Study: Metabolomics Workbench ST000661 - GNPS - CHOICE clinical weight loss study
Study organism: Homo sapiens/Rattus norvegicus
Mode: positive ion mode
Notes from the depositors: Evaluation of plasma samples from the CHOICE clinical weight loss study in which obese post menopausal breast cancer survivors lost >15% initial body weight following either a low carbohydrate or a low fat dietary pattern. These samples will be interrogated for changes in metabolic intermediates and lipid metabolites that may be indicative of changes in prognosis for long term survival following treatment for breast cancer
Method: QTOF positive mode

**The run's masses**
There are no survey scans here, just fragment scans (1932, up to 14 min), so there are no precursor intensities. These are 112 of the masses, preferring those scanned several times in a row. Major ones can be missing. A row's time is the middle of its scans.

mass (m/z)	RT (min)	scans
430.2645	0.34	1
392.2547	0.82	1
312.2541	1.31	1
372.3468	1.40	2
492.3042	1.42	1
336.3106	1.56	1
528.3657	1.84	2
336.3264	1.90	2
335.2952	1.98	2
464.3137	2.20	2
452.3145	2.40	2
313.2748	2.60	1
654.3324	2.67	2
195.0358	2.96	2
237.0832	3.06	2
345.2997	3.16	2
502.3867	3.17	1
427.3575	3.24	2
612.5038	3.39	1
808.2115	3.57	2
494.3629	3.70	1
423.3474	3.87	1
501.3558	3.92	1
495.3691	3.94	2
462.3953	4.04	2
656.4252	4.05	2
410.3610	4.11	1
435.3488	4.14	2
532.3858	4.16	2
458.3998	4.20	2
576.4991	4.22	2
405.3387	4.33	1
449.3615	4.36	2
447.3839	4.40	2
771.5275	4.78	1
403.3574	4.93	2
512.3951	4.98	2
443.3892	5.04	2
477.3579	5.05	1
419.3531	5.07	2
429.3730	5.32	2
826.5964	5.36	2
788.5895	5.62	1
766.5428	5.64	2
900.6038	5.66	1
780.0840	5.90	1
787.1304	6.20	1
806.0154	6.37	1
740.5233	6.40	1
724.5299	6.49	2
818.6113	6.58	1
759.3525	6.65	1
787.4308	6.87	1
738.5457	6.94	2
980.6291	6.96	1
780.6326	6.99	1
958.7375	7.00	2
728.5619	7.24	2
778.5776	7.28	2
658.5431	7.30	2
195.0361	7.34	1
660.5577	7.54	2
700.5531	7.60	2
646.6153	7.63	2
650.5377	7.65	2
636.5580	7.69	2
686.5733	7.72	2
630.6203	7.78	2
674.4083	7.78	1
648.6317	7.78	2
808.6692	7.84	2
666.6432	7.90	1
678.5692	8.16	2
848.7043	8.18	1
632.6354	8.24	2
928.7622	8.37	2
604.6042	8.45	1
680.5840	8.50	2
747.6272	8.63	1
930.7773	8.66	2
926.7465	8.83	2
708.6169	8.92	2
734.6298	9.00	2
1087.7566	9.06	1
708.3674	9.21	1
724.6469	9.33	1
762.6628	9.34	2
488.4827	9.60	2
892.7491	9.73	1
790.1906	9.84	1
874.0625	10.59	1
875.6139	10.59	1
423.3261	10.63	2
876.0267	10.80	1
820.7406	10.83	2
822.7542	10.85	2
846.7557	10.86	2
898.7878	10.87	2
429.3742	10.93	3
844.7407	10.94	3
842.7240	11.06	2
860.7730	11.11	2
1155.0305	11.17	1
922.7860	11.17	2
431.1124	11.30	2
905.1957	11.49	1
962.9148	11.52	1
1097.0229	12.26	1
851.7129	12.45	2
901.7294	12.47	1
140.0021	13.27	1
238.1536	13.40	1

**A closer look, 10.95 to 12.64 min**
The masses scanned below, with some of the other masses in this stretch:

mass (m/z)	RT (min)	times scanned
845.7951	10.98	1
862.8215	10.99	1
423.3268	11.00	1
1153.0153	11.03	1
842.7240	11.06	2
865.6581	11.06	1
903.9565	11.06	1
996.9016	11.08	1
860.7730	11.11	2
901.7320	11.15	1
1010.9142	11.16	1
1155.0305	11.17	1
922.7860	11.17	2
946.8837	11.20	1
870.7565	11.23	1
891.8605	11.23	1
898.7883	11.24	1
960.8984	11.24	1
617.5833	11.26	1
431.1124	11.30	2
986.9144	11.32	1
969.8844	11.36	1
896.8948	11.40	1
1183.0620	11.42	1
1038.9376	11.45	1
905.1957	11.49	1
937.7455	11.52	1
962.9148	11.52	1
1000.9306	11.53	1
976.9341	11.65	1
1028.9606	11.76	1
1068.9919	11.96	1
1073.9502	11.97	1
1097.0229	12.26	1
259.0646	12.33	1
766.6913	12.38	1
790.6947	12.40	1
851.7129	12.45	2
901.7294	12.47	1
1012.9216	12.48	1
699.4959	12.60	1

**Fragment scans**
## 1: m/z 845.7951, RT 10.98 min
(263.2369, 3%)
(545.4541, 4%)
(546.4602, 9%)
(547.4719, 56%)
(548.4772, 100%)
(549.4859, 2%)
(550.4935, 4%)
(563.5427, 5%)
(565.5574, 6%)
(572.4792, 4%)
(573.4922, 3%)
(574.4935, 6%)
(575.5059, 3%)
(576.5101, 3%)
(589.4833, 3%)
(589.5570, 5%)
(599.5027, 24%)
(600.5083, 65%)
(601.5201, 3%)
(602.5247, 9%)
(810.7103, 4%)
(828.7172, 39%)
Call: Best ion formula, uncertain: C55H105O5+. This scan alone may not settle the call.

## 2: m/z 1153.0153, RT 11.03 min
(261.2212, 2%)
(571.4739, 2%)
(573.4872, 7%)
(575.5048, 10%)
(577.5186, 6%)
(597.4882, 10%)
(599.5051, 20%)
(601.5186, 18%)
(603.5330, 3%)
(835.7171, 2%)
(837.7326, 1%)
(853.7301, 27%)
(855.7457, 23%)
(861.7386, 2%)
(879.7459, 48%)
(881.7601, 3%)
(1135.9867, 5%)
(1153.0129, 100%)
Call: C73H134NO8+; most likely C73H130O8 as [M+NH4]+. No structure assigned. (p = 0.98). Class: Glycerolipids.
Assigned peaks:
  1153.0129: precursor
  1135.9867: C73H131O8+
  881.7601: C57H101O6+
  879.7459: C57H99O6+
  855.7457: C55H99O6+
  853.7301: C55H97O6+
  261.2212: C18H29O+

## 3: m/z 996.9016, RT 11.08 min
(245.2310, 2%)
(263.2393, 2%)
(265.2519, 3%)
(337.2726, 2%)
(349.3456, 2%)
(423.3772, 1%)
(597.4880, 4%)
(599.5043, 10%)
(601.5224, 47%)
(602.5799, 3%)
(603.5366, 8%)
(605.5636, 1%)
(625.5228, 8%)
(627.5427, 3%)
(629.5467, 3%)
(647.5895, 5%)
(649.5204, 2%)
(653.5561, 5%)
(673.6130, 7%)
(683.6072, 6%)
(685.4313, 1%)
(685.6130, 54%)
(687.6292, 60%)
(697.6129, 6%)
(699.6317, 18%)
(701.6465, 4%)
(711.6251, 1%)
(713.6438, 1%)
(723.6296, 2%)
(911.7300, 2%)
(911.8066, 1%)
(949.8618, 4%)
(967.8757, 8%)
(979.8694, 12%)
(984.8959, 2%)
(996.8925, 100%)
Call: [M+NH4]+ of TG 61:5, C64H114O6 (rule-based lipid annotation).
Assigned peaks:
  996.8925: precursor
  979.8694: C64H115O6+
  967.8757: C63H115O6+
  949.8618: C63H113O5+
  701.6465: C46H85O4+
  699.6317: C46H83O4+
  697.6129: C46H81O4+
  687.6292: C45H83O4+
  685.6130: C45H81O4+
  673.6130: C44H81O4+
  625.5228: C41H69O4+
  603.5366: C39H71O4+
  601.5224: C39H69O4+
  599.5043: C39H67O4+
  597.4880: C39H65O4+

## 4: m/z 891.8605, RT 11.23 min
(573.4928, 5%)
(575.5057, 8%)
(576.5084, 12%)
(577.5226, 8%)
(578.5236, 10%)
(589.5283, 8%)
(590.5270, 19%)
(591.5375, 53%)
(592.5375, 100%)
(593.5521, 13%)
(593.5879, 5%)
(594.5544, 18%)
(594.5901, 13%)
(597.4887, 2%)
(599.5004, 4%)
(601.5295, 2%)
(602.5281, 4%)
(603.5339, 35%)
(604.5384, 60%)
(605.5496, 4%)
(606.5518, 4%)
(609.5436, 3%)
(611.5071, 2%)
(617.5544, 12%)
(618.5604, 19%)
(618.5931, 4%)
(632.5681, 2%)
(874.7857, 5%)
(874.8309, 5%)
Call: Best ion formula, uncertain: C57H112NO5+. The selected precursor is its M+1 isotope peak.

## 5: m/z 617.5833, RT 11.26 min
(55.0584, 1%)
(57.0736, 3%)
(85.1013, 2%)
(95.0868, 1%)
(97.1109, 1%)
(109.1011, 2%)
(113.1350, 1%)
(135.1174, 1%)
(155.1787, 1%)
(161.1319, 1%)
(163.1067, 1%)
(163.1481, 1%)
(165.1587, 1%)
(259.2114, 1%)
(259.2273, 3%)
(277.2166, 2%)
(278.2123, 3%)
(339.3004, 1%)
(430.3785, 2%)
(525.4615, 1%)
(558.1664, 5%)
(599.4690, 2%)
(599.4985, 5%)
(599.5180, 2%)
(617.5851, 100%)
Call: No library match. No confident formula. Fragments with one fitting formula: 163.1481 C12H19+, 135.1174 C10H15+, 109.1011 C8H13+, 85.1013 C6H13+.

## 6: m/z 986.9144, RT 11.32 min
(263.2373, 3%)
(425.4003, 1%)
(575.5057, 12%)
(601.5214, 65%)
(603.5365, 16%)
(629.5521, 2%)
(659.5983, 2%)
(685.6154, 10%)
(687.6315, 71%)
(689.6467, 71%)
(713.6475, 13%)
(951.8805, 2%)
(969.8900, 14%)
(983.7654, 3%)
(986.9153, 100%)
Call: Level 3: TG 60:3 | C63H116O6 | [M+NH4]+.
Assigned peaks:
  986.9153: precursor
  969.8900: C63H117O6+
  713.6475: C47H85O4+
  689.6467: C45H85O4+
  687.6315: C45H83O4+
  685.6154: C45H81O4+
  603.5365: C39H71O4+
  601.5214: C39H69O4+
  575.5057: C37H67O4+

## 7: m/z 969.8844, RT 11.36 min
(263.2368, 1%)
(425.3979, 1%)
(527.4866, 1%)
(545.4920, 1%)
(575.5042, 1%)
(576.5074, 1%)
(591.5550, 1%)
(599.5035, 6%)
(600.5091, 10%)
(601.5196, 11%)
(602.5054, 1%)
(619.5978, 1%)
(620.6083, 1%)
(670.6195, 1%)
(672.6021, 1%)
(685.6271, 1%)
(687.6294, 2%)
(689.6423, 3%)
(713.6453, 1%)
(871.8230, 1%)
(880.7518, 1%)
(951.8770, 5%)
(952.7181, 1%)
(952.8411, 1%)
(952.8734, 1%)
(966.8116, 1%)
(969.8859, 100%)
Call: Elutes with scan 6, and the two masses fit one molecule, C63H116O6, as [M+NH4]+ there and [M+H]+ here. The ion is then C63H117O6+.
Assigned peaks:
  969.8859: precursor
  951.8770: C63H115O5+
  713.6453: C47H85O4+
  687.6294: C45H83O4+
  601.5196: C39H69O4+
  599.5035: C39H67O4+
  575.5042: C37H67O4+
  545.4920: C36H65O3+
  263.2368: C18H31O+

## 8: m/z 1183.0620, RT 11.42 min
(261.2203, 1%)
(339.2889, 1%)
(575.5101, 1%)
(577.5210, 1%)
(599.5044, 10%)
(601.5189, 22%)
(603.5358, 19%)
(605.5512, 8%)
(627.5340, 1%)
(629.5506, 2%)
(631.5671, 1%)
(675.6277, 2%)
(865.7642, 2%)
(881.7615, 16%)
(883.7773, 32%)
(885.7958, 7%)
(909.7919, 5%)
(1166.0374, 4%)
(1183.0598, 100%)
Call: C75H140NO8+; most likely C75H136O8 as [M+NH4]+. No structure assigned. (p = 0.94). Class: Glycerolipids.
Assigned peaks:
  1183.0598: precursor
  1166.0374: C75H137O8+
  909.7919: C59H105O6+
  885.7958: C57H105O6+
  883.7773: C57H103O6+
  881.7615: C57H101O6+
  865.7642: C57H101O5+
  675.6277: C44H83O4+

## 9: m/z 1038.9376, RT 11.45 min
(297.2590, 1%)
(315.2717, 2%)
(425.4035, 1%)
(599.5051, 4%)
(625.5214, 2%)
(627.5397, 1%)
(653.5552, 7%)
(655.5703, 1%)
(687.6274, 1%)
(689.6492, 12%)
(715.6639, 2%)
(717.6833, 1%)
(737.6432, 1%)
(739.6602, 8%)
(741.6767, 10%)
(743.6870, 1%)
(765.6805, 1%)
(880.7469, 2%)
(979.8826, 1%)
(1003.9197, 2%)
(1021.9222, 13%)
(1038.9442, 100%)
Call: Ion formula C67H124NO6+; adduct and structure open. (p = 0.93). Class: Glycerolipids.
Assigned peaks:
  1038.9442: precursor
  1021.9222: C67H121O6+
  765.6805: C51H89O4+
  741.6767: C49H89O4+
  739.6602: C49H87O4+
  737.6432: C49H85O4+
  715.6639: C47H87O4+
  687.6274: C45H83O4+
  655.5703: C43H75O4+
  653.5552: C43H73O4+
  625.5214: C41H69O4+
  599.5051: C39H67O4+
  297.2590: C22H33+

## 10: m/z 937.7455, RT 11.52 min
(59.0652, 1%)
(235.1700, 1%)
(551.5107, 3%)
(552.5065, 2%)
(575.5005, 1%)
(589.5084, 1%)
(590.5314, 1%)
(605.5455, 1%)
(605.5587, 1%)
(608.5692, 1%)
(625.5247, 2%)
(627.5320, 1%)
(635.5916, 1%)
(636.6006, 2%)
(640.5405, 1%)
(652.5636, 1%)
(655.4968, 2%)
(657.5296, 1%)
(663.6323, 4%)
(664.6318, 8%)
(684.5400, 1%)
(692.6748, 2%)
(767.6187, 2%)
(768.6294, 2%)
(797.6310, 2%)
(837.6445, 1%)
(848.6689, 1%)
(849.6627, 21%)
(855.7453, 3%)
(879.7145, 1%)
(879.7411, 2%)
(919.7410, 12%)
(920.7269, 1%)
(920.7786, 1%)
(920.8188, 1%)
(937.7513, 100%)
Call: Best ion formula, uncertain: C57H102NaO8+.
Assigned peaks:
  937.7513: precursor
  919.7410: C57H100NaO7+
  879.7411: C55H100NaO6+
  849.6627: C52H90NaO7+
  663.6323: C43H83O4+
  655.4968: C41H67O6+

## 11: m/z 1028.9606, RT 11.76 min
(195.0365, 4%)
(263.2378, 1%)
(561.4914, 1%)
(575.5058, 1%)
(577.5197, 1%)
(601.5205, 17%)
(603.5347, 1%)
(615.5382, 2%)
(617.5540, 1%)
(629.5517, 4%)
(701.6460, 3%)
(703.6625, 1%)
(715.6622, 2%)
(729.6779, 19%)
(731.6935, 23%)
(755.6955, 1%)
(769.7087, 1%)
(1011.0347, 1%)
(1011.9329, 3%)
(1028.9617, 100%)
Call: C66H126NO6+; most likely C66H122O6 as [M+NH4]+. No structure assigned. (p = 0.99). Class: Glycerolipids.
Assigned peaks:
  1028.9617: precursor
  1011.9329: C66H123O6+
  769.7087: C51H93O4+
  755.6955: C50H91O4+
  731.6935: C48H91O4+
  729.6779: C48H89O4+
  715.6622: C47H87O4+
  701.6460: C46H85O4+
  629.5517: C41H73O4+
  615.5382: C40H71O4+
  603.5347: C39H71O4+
  601.5205: C39H69O4+
  575.5058: C37H67O4+

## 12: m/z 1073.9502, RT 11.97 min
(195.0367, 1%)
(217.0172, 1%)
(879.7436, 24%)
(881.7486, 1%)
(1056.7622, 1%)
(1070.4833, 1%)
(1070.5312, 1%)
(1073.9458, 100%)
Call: Best ion formula, uncertain: C69H126NaO6+.

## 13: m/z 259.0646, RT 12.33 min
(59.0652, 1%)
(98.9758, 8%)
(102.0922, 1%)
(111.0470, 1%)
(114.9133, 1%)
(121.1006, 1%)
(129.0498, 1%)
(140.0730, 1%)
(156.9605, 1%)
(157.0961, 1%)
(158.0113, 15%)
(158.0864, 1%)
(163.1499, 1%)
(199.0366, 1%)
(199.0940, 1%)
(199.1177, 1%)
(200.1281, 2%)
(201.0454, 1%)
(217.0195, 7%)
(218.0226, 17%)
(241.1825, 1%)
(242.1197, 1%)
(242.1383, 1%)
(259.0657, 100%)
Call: Probably not a sample metabolite as such: iron adduct ion, FeC13H17NO+. (p = 0.67)

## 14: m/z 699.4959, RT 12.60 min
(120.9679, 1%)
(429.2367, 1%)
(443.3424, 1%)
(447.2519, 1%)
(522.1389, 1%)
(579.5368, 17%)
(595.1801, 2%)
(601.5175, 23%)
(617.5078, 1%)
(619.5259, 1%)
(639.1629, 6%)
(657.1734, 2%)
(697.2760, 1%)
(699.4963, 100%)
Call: C37H73NaO8P+; most likely C37H73O8P as [M+Na]+. No structure assigned. (p = 0.81). Class: Glycerophospholipids.
Assigned peaks:
  699.4963: precursor
  601.5175: C37H70NaO4+
  579.5368: C35H72NaO4+
  447.2519: C22H40O7P+

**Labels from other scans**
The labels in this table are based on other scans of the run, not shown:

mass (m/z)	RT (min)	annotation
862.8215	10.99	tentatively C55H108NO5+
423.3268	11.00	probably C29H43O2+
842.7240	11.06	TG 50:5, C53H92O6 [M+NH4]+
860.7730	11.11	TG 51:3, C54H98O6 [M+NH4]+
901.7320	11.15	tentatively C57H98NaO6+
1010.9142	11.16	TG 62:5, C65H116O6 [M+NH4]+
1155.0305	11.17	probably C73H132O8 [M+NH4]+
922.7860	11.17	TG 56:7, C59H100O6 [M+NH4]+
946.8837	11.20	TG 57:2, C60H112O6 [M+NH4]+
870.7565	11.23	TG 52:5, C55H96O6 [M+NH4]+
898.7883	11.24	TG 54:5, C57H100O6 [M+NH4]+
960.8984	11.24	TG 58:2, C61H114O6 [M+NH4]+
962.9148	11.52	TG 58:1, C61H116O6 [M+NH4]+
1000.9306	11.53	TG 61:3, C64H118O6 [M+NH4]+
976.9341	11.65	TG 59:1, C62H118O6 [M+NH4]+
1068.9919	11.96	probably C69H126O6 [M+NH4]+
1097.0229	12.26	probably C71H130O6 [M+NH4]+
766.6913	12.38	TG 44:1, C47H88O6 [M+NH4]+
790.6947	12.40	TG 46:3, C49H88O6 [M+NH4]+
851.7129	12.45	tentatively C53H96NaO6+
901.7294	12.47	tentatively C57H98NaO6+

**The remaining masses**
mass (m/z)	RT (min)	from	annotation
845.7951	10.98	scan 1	tentatively C55H105O5+
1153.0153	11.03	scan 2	probably C73H130O8 [M+NH4]+
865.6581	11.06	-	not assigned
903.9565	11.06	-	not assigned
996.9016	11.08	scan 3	TG 61:5, C64H114O6 [M+NH4]+
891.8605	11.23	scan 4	perhaps an isotope peak of C57H112NO5+
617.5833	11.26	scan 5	not assigned
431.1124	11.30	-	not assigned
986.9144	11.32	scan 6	TG 60:3, C63H116O6 [M+NH4]+
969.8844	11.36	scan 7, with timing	probably [M+H]+ of the molecule that gives 986.9144 (TG 60:3)
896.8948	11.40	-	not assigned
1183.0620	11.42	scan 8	probably C75H136O8 [M+NH4]+
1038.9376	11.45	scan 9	C67H124NO6+
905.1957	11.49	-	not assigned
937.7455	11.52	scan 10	tentatively C57H102NaO8+
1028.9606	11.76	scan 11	probably C66H122O6 [M+NH4]+
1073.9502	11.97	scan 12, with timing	probably [M+Na]+ of the molecule that gives 1068.9919 (C69H126O6)
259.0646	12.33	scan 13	probably an iron adduct ion
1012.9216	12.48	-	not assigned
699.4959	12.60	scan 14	probably C37H73O8P [M+Na]+

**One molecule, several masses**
- At 11.32 min, 2 masses probably come from one molecule, TG 60:3 (C63H116O6): 986.9144 [M+NH4]+ and 969.8844 [M+H]+.
- At 11.96 min, 2 masses probably come from one molecule, C69H126O6: 1068.9919 [M+NH4]+ and 1073.9502 [M+Na]+.